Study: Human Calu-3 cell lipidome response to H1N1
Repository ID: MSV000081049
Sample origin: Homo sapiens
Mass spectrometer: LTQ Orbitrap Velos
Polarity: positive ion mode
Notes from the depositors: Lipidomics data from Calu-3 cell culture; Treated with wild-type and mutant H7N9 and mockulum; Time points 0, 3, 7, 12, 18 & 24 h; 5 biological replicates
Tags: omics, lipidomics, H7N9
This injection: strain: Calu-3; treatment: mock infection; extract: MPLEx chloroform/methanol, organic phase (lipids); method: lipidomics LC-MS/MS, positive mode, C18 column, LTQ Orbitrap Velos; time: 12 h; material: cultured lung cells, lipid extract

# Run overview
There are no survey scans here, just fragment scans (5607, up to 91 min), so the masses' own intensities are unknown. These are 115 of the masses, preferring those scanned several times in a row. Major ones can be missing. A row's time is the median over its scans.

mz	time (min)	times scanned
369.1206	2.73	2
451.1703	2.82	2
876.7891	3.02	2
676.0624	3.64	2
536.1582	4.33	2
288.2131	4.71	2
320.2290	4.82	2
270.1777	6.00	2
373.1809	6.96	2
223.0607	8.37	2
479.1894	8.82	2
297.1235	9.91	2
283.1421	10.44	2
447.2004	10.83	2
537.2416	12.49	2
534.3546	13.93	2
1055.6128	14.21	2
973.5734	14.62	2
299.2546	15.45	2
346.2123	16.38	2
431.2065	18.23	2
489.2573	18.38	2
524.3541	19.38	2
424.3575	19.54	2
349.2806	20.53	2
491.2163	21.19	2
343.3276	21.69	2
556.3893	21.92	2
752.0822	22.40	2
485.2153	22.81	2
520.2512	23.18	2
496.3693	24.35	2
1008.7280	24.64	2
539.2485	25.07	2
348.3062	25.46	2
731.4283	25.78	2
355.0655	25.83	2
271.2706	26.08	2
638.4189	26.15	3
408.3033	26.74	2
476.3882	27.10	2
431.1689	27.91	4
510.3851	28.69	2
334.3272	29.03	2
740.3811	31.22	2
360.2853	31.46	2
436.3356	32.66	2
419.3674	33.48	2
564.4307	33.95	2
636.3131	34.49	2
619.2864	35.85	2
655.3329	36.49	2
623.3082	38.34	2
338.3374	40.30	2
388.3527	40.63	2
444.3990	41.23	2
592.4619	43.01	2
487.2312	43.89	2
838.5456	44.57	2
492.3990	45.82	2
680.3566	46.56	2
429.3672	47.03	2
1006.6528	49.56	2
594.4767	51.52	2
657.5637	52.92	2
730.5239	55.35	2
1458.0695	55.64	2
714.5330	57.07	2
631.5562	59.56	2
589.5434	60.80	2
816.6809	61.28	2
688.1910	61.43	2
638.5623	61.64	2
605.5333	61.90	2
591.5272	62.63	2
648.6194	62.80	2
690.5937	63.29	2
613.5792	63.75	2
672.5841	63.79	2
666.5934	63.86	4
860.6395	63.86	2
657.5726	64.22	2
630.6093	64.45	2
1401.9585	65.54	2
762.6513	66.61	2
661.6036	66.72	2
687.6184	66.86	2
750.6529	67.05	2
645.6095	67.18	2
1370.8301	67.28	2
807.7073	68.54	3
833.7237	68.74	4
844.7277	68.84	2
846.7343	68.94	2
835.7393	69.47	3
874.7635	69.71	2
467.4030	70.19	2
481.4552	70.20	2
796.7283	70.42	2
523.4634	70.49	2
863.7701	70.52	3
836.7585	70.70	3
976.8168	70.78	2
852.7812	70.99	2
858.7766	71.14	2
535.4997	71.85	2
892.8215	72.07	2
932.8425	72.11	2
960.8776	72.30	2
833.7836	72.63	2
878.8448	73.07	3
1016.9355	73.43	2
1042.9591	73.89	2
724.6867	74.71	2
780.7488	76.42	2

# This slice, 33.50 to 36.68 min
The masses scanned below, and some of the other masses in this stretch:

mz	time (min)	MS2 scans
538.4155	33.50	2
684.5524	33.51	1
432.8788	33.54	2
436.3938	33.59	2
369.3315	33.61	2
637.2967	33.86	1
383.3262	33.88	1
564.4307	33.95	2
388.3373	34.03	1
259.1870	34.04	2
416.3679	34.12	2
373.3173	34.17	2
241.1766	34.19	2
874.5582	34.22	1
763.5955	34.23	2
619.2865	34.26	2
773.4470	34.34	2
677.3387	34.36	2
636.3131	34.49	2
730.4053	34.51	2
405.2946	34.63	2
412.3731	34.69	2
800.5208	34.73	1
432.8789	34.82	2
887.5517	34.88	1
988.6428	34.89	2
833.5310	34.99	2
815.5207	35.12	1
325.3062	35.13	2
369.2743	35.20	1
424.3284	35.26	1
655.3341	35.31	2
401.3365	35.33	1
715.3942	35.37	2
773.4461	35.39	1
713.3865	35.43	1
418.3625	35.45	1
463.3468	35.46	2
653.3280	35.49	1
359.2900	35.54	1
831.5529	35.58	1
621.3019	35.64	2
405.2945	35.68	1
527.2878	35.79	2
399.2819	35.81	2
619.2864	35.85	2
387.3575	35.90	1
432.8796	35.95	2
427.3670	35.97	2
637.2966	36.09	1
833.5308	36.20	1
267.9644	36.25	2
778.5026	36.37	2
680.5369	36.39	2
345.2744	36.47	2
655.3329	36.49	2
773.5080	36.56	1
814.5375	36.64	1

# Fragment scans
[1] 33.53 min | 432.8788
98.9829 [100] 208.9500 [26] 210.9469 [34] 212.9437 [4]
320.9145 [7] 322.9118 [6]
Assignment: Reads as inorganic or metal-containing ion. (p = 0.80)

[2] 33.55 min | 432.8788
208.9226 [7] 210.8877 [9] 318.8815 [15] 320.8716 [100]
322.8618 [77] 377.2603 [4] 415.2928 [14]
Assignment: Reads as inorganic or metal-containing ion. This scan alone may not settle the call. (p = 0.74)

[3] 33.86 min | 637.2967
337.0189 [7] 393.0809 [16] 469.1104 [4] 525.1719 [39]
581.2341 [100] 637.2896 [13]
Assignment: Losses from the precursor: C4H8 to 581.2341. Formula candidates: C31H45N2O12+ 0.15; C34H46NaO10+ 0.09.

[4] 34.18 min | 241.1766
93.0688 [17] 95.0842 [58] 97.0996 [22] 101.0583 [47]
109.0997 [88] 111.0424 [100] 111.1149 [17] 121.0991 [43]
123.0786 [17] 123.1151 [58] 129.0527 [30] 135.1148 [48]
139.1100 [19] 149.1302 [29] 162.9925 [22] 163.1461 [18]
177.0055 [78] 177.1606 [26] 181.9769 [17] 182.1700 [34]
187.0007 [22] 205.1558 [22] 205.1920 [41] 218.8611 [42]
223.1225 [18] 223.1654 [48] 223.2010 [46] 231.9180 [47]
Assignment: Losses from the precursor: H2O to 223.1654, 2 H2O to 205.1558, CH2O2 + H2O to 177.1606.

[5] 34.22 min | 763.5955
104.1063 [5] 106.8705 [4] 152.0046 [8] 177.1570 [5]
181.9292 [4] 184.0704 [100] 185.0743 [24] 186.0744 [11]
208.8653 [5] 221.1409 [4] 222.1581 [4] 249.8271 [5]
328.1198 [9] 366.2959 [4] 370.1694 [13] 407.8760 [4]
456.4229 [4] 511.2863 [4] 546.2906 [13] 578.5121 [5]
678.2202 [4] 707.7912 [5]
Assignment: Ion formula C41H84N2O8P+; adduct and structure open.

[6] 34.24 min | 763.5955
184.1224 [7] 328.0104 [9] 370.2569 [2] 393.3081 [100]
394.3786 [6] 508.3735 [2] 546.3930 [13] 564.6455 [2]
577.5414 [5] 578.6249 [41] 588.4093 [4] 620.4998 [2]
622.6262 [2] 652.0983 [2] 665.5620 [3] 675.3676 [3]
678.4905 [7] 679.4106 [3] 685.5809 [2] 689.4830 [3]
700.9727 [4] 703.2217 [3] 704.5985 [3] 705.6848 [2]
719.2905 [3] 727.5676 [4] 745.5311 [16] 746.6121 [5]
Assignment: Ion formula C41H84N2O8P+; adduct and structure open. This scan alone may not settle the call.

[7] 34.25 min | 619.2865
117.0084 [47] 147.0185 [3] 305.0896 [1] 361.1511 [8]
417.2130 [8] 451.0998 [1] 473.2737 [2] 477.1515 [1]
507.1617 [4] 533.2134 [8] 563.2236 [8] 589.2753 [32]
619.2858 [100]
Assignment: Losses from the precursor: CH2O to 589.2753, C4H8 to 563.2236. Formula candidates: C31H43N2O11+ 0.17.

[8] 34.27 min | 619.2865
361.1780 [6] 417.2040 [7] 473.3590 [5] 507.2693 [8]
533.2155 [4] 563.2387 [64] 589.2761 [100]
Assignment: Losses from the precursor: CH2O to 589.2761. Formula candidates: C29H48O12P+ 0.51; C27H49NaO12P+ 0.29; C31H43N2O11+ 0.16. If right, neutral C29H47O12P, [M+H]+. Assuming C29H48O12P+: fragments: 589.2761 C28H46O11P+, 507.2693 C24H44O9P+, 417.2040 C20H34O7P+, 361.1780 C17H30O6P+.

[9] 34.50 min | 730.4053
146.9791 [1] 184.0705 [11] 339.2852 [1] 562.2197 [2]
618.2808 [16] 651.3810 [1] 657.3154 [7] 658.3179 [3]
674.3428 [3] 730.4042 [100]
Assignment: Losses from the precursor: C4H8 to 674.3428. Formula candidates: C38H62NNaO9P+ 0.10.

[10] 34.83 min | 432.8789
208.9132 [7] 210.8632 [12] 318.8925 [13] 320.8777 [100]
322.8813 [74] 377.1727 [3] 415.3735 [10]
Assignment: Reads as inorganic or metal-containing ion. This scan alone may not settle the call. (p = 0.77)

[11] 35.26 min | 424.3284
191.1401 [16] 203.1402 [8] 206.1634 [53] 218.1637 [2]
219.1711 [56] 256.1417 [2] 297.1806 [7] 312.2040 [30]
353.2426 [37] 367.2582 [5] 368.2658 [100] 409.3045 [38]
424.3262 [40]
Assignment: Losses from the precursor: C4H8 to 368.2658.

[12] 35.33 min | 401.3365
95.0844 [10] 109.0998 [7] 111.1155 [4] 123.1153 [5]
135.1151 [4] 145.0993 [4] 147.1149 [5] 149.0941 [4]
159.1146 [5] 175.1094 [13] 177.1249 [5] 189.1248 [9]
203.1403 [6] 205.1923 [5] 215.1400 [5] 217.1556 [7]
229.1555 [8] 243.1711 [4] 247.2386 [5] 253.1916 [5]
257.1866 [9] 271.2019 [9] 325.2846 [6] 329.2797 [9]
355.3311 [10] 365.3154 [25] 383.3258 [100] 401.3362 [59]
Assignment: Losses from the precursor: H2O to 383.3258, 2 H2O to 365.3154. Formula candidates: C22H45N2O4+ 0.79. If right, neutral C22H44N2O4, [M+H]+. Assuming C22H45N2O4+: peaks explained: 383.3258 C22H43N2O3+, 365.3154 C22H41N2O2+, 355.3311 C21H43N2O2+, 329.2797 C18H37N2O3+, 325.2846 C19H37N2O2+, 271.2019 C14H27N2O3+, 257.1866 C13H25N2O3+, 247.2386 C13H31N2O2+, 243.1711 C12H23N2O3+, 229.1555 C11H21N2O3+, 217.1556 C10H21N2O3+, 215.1400 C10H19N2O3+.

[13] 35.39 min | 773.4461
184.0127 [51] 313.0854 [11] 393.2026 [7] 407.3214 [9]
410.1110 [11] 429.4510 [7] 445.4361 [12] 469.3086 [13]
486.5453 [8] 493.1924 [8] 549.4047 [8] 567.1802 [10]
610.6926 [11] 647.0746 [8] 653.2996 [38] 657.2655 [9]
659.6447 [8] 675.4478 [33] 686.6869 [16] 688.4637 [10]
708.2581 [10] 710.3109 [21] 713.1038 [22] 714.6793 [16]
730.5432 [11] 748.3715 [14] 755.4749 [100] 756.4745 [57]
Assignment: Ion formula probably C41H66NaO12+.

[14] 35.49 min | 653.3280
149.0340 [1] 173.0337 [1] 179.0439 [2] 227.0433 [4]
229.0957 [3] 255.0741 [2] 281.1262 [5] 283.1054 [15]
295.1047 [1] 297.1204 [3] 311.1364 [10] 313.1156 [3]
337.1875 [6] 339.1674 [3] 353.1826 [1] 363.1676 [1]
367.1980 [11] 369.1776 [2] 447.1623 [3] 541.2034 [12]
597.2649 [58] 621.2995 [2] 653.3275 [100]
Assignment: Losses from the precursor: C4H8 to 597.2649. Formula candidates: C32H49N2O12+ 0.16.

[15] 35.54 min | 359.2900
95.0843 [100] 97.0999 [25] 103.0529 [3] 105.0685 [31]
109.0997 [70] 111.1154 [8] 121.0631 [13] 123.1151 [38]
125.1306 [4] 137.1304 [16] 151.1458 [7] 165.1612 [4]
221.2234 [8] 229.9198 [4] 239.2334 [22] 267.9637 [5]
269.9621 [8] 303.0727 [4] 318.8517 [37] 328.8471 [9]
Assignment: Ion formula probably C22H40NaO2+. This ion alone may not settle the call.

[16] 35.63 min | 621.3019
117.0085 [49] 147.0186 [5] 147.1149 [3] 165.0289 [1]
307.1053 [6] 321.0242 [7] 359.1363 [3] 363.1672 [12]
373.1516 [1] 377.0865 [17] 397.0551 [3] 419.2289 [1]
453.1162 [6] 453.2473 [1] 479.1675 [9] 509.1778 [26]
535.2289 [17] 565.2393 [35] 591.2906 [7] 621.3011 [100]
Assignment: Losses from the precursor: CH2O to 591.2906, C4H8 to 565.2393. Formula candidates: C31H45N2O11+ 0.12.

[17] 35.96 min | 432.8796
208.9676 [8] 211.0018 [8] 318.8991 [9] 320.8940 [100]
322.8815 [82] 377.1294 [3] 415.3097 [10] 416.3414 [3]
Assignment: Reads as inorganic or metal-containing ion. This scan alone may not settle the call. (p = 0.78)

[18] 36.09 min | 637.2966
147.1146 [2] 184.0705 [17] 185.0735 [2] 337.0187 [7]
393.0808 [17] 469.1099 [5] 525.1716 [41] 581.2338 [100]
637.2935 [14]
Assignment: Losses from the precursor: C4H8 to 581.2338. Formula candidates: C27H51NaO13P+ 0.12.

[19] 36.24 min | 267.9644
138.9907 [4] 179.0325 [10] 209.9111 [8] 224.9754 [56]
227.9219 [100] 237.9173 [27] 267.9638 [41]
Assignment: Reads as inorganic or metal-containing ion. (p = 0.80)

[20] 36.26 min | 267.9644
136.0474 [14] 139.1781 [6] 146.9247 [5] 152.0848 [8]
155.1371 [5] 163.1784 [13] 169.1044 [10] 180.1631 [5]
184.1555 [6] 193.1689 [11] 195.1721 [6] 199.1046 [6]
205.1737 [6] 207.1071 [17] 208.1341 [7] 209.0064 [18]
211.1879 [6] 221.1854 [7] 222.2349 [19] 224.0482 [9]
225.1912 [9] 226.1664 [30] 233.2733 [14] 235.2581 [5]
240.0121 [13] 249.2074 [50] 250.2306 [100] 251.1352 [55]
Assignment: Reads as inorganic or metal-containing ion. This scan alone may not settle the call. (p = 0.78)

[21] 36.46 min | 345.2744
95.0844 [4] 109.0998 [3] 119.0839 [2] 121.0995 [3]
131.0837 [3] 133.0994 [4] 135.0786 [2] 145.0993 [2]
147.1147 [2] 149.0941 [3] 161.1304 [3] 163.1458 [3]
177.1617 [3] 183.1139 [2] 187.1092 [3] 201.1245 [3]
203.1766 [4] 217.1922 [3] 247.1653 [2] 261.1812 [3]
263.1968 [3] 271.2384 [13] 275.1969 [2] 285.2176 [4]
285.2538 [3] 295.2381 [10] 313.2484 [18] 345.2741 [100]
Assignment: Losses from the precursor: CH4O to 313.2484, C2H4O2 to 285.2538. Formula candidates: C18H37N2O4+ 0.33.

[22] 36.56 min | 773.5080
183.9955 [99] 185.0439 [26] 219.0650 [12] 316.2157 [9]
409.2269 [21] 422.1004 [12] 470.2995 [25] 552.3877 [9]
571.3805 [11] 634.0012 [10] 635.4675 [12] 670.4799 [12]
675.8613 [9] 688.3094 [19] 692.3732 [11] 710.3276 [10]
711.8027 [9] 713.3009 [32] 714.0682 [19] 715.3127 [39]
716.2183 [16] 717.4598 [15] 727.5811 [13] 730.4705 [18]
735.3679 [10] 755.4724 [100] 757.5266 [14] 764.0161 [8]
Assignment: A weak lead: PS 34:4, C40H70NO10P, [M+NH4]+. This scan alone may not settle the call. (p = 0.63).
Peak formulas, by exact mass:
  185.0439 C8H9O5+
  219.0650 C12H11O4+
  552.3877 C31H54NO7+
  670.4799 C37H69NO7P+
  755.4724 C40H70NO10P+•

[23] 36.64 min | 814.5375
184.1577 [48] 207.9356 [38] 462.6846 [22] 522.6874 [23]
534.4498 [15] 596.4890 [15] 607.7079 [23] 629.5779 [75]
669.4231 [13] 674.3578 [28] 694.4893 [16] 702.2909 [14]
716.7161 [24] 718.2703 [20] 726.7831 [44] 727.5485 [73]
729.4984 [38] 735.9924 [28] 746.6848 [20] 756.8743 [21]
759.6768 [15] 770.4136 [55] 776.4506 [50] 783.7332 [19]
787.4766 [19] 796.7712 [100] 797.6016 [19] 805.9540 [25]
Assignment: Ion formula probably C42H77N3O10P+. This ion alone may not settle the call.

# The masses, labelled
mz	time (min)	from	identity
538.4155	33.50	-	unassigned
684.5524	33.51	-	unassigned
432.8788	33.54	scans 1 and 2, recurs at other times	probably an inorganic or metal-containing ion (perhaps background, or a peak's tail)
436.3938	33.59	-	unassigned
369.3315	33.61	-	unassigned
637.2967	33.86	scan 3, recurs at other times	unassigned (perhaps background, or a peak's tail)
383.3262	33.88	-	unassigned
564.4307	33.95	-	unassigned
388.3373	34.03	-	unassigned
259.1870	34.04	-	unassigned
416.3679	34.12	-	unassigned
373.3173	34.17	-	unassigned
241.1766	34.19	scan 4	unassigned
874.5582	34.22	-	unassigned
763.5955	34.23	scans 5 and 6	probably C41H84N2O8P+
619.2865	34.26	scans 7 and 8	unassigned
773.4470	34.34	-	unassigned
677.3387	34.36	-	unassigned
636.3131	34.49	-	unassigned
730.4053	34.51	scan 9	unassigned
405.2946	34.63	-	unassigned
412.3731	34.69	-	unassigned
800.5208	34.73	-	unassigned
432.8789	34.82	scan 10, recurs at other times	probably an inorganic or metal-containing ion (perhaps background, or a peak's tail)
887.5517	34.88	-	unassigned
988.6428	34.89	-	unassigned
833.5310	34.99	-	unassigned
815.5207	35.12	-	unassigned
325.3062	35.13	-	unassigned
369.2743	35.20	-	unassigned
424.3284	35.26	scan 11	unassigned
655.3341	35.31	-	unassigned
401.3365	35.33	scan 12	unassigned
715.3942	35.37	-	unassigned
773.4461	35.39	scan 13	tentatively C41H66NaO12+
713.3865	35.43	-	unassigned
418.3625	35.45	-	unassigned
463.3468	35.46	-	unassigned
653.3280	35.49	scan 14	unassigned
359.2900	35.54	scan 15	tentatively C22H40NaO2+
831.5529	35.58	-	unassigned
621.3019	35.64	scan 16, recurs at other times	unassigned (perhaps background, or a peak's tail)
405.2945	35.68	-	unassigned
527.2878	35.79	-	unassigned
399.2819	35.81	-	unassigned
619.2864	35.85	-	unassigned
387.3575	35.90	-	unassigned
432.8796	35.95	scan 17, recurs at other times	probably an inorganic or metal-containing ion (perhaps background, or a peak's tail)
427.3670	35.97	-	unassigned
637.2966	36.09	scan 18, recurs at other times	unassigned (perhaps background, or a peak's tail)
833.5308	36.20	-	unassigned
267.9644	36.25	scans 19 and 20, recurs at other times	probably an inorganic or metal-containing ion (perhaps background, or a peak's tail)
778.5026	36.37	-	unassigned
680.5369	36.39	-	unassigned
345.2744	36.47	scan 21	unassigned
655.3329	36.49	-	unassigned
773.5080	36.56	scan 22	tentatively PS 34:4, C40H70NO10P [M+NH4]+
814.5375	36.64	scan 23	tentatively C42H77N3O10P+